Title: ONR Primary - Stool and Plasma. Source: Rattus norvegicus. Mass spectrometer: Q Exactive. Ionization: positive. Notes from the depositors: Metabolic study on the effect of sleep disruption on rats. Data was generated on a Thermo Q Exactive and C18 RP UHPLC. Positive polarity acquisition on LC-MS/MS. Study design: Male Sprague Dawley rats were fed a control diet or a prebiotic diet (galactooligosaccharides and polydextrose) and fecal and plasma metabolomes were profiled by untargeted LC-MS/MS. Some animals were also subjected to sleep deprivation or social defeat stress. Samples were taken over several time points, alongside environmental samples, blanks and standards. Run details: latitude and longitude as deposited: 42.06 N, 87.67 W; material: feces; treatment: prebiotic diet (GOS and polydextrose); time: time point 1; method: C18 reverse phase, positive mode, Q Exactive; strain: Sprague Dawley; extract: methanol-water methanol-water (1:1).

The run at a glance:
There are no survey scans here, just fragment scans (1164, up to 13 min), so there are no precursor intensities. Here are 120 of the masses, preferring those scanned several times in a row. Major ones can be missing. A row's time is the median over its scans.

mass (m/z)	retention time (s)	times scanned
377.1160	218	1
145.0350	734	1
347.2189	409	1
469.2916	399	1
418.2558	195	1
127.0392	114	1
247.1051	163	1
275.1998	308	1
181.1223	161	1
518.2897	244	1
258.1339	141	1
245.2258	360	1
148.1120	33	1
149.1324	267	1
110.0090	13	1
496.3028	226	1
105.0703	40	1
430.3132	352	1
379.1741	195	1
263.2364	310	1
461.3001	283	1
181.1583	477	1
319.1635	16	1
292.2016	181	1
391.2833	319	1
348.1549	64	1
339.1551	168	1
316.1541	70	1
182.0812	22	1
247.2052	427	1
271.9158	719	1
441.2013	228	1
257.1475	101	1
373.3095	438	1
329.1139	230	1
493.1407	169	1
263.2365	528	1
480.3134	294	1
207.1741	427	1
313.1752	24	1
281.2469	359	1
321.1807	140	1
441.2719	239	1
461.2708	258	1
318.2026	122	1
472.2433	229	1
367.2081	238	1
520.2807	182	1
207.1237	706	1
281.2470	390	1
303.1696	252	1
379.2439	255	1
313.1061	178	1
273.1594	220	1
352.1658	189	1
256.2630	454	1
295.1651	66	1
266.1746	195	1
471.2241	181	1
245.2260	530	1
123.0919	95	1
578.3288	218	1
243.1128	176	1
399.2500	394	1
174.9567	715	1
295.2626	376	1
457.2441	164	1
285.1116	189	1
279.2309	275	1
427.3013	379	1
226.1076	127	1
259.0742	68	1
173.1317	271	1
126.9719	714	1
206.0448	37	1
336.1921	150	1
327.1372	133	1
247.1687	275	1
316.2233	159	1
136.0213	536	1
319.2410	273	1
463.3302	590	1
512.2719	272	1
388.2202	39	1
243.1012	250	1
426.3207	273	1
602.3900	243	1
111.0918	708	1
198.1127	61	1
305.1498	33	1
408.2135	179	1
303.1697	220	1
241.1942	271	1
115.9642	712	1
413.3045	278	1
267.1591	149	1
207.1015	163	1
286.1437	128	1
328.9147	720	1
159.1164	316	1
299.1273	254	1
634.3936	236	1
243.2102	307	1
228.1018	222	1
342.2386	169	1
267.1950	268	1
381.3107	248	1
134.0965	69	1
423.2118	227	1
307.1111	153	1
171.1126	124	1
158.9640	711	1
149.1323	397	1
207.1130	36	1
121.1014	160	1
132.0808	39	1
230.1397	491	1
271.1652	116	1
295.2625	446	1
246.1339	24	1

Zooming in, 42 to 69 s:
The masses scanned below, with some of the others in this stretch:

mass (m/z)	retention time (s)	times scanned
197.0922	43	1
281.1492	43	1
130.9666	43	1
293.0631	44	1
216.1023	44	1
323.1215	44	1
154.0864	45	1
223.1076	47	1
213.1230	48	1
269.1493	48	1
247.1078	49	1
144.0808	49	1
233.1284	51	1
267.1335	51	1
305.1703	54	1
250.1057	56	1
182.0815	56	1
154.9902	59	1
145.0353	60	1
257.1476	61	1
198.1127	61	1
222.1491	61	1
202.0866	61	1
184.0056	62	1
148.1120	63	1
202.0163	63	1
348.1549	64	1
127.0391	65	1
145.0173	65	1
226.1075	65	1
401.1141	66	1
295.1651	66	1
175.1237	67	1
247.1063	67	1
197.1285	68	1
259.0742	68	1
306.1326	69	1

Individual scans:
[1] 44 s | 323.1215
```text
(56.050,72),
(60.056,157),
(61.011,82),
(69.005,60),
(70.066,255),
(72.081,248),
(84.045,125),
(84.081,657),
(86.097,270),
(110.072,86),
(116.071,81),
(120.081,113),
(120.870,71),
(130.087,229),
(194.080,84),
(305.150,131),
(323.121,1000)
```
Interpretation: Best ion formula, uncertain: C13H20N2NaO6+. Another ion of the same compound would help confirm this.
Annotated peaks:
56.050 C3H6N+
70.066 C4H8N+
72.081 C4H10N+
84.045 C4H6NO+
84.081 C5H10N+
86.097 C5H12N+
116.071 C5H10NO2+
120.081 C8H10N+
130.087 C6H12NO2+
323.121 precursor

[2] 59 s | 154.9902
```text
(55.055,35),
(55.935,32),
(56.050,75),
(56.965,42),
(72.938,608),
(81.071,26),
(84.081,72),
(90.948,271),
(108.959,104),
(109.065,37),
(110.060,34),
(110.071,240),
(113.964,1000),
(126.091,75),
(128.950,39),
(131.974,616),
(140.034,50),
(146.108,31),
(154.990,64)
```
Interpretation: Likely inorganic or metal-containing ion.

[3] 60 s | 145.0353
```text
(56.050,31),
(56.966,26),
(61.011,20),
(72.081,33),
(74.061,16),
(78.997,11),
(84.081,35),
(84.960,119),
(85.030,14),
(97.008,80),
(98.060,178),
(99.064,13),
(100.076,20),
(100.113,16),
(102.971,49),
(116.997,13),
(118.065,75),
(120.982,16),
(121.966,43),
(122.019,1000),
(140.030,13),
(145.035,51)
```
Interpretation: No annotation.

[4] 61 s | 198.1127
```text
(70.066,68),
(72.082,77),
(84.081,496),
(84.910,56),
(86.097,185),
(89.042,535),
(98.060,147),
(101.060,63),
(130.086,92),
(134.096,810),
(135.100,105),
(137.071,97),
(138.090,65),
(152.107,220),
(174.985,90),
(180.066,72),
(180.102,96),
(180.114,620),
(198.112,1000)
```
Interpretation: Best ion formula, uncertain: C10H16NO3+.
Annotated peaks:
70.066 C4H8N+
72.082 C4H10N+
84.081 C5H10N+
86.097 C5H12N+
98.060 C5H8NO+
101.060 C5H9O2+
130.086 C6H12NO2+
134.096 C9H12N+
152.107 C9H14NO+
180.102 C10H14NO2+
198.112 precursor

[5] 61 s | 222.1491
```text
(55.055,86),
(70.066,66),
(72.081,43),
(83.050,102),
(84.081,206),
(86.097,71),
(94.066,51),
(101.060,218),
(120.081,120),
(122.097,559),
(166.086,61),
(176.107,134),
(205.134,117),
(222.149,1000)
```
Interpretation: Best ion formula, uncertain: C13H20NO2+.
Annotated peaks:
55.055 C4H7+
70.066 C4H8N+
72.081 C4H10N+
83.050 C5H7O+
84.081 C5H10N+
86.097 C5H12N+
94.066 C6H8N+
101.060 C5H9O2+
120.081 C8H10N+
122.097 C8H12N+
166.086 C9H12NO2+
176.107 C11H14NO+
222.149 precursor

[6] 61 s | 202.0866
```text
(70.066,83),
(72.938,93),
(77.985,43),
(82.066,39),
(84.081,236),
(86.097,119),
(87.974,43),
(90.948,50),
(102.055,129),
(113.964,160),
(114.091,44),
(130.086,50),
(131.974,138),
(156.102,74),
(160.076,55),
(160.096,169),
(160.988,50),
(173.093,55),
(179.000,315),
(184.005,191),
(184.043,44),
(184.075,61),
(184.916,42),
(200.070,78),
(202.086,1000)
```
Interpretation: Best ion formula, uncertain: C12H12NO2+. This scan alone may not settle the call.

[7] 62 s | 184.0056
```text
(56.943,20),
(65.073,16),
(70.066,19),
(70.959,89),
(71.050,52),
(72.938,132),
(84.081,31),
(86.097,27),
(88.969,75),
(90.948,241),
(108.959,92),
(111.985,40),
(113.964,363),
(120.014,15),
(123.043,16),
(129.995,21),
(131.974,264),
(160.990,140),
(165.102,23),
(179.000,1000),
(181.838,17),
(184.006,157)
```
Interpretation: Likely inorganic or metal-containing ion.

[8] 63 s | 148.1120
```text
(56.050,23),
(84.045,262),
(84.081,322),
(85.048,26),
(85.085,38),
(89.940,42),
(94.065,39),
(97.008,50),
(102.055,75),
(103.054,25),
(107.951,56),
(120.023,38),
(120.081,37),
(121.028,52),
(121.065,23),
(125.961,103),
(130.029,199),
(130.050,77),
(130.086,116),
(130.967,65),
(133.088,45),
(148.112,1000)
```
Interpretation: Best ion formula, uncertain: C10H14N+. Possibly formed in the source.

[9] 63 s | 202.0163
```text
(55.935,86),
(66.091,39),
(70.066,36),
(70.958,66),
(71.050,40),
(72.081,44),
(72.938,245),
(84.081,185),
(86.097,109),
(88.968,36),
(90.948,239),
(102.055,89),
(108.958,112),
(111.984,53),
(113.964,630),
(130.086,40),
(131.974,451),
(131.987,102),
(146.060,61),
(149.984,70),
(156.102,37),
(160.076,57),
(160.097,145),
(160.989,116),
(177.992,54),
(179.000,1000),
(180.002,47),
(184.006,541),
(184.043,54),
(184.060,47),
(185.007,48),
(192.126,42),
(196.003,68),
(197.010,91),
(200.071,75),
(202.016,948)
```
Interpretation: Likely iron adduct ion: FeC6H12NO3+.

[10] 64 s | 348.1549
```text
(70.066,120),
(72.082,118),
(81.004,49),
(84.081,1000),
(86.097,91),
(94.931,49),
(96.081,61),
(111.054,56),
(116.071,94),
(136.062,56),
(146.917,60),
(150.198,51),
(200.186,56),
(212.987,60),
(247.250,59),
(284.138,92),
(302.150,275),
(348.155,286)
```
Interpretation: Losses from the precursor: CH2O2 to 302.150. Candidate ion formulas, none certain: C17H22N3O5+ 0.95. If right, neutral C17H21N3O5, [M+H]+. If C17H22N3O5+: assigned product ions: 302.150 C16H20N3O3+, 116.071 C5H10NO2+, 96.081 C6H10N+, 86.097 C5H12N+, 84.081 C5H10N+, 72.082 C4H10N+, 70.066 C4H8N+.

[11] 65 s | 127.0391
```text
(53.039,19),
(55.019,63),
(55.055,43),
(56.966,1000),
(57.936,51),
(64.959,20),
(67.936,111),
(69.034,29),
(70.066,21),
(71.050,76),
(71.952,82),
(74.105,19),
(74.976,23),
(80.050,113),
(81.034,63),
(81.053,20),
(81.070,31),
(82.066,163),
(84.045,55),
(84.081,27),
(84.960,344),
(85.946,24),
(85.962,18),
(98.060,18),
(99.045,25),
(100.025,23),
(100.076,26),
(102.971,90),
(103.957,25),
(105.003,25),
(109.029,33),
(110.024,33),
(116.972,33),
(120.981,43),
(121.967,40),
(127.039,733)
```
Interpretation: Ion formula C6H7O3+; adduct and structure open. This scan alone may not settle the call. Some main peaks are unassigned, so the spectrum may be mixed.

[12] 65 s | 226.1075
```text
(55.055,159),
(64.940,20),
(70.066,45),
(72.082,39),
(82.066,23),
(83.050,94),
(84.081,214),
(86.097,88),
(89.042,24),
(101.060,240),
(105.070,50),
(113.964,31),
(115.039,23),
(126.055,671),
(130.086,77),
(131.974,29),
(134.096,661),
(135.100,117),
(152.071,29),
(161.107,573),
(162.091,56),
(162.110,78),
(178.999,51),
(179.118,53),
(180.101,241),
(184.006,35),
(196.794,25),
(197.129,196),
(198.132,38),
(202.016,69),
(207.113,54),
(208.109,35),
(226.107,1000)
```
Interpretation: Likely formula C11H15NO4 ([M+H]+, ion C11H16NO4+).
Annotated peaks:
55.055 C4H7+
70.066 C4H8N+
72.082 C4H10N+
83.050 C5H7O+
84.081 C5H10N+
86.097 C5H12N+
101.060 C5H9O2+
105.070 C8H9+
126.055 C6H8NO2+
130.086 C6H12NO2+
134.096 C9H12N+
152.071 C8H10NO2+
162.091 C10H12NO+
180.101 C10H14NO2+
226.107 precursor
Possible structures for C11H15NO4 [M+H]+ (probability):
5-(3-hydroxy-2-methyl-4-oxo-1-pyridinyl)pentanoic acid, Cc1c(O)c(=O)ccn1CCCCC(=O)O, p=0.16
none of these, p=0.84

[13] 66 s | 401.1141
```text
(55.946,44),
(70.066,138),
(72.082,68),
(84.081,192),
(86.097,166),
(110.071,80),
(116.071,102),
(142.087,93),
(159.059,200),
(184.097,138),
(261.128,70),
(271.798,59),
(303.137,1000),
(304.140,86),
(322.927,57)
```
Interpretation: Tentatively S-acetylphosphopantotheine, CC(=O)SCCNC(=O)CCNC(=O)C(O)C(C)(C)COP(=O)(O)O (C13H25N2O8PS, [M+H]+).
Annotated peaks:
70.066 C4H8N+
72.082 C4H10N+
84.081 C5H10N+
86.097 C5H12N+
116.071 C5H10NO2+
142.087 C7H12NO2+
159.059 C6H11N2OS+
184.097 C9H14NO3+
261.128 C11H21N2O3S+
303.137 C13H23N2O4S+
Possible structures for C13H25N2O8PS [M+H]+ (probability):
S-acetylphosphopantotheine, CC(=O)SCCNC(=O)CCNC(=O)C(O)C(C)(C)COP(=O)(O)O, p=0.66
none of these, p=0.34

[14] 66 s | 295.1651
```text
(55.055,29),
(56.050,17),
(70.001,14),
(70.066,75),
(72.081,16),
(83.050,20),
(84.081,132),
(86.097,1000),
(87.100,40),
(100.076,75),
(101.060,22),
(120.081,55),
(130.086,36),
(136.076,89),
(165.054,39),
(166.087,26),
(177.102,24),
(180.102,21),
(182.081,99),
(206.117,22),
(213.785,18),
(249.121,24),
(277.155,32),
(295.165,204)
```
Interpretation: [M+H]+ of C15H22N2O4; a weak lead is H-Leu-Tyr-OH, CC(C)CC(N)C(=O)NC(Cc1ccc(O)cc1)C(=O)O or something close to it. Class: Carboxylic acids and derivatives.
Annotated peaks:
70.066 C4H8N+
84.081 C5H10N+
86.097 C5H12N+
100.076 C5H10NO+
120.081 C8H10N+
136.076 C8H10NO+
182.081 C9H12NO3+
295.165 precursor

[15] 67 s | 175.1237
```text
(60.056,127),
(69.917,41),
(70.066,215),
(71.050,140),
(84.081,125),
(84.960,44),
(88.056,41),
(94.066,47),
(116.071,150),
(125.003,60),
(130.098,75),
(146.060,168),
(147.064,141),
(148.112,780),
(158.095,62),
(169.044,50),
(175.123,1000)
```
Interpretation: Likely formula C11H14N2 ([M+H]+, ion C11H15N2+).
Annotated peaks:
70.066 C4H8N+
84.081 C5H10N+
94.066 C6H8N+
148.112 C10H14N+
175.123 precursor

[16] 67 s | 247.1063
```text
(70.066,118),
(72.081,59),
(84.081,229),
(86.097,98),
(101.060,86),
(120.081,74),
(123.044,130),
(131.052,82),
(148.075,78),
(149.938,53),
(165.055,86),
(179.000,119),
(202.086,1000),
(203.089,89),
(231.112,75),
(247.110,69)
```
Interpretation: Losses from the precursor: CH3NO to 202.086. Fragments with one fitting formula: 123.044 C7H7O2+, 120.081 C8H10N+, 101.060 C5H9O2+, 86.097 C5H12N+, 84.081 C5H10N+, 72.081 C4H10N+, 70.066 C4H8N+.

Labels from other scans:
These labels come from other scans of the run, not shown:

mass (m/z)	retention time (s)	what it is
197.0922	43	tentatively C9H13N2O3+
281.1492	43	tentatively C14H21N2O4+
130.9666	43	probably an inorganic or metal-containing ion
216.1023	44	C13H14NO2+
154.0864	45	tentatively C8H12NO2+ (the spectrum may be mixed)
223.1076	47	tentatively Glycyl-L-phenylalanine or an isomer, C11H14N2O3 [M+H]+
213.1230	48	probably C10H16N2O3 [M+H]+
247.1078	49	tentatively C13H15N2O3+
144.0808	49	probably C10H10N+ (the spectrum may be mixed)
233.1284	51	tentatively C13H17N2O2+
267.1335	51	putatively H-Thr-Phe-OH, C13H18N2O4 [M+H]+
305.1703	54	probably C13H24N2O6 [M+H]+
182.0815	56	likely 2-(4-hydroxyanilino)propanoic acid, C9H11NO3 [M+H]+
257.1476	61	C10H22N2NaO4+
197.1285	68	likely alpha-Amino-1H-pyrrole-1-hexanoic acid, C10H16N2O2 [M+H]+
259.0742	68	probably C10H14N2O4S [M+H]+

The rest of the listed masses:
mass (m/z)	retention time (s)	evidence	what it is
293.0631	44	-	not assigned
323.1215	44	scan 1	tentatively C13H20N2NaO6+
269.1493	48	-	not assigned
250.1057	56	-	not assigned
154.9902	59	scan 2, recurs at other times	probably an inorganic or metal-containing ion (perhaps background, or a peak's tail)
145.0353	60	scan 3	not assigned
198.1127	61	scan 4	tentatively C10H16NO3+
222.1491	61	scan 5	tentatively C13H20NO2+
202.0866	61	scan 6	tentatively C12H12NO2+
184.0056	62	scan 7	probably an inorganic or metal-containing ion
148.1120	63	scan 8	tentatively C10H14N+
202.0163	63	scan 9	probably an iron adduct ion
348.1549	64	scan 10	not assigned
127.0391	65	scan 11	probably C6H7O3+ (the spectrum may be mixed)
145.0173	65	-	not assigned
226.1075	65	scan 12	probably C11H15NO4 [M+H]+
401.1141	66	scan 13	tentatively S-acetylphosphopantotheine, C13H25N2O8PS [M+H]+
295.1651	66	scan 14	tentatively H-Leu-Tyr-OH or an isomer, C15H22N2O4 [M+H]+
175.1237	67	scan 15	probably C11H14N2 [M+H]+
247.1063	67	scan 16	not assigned
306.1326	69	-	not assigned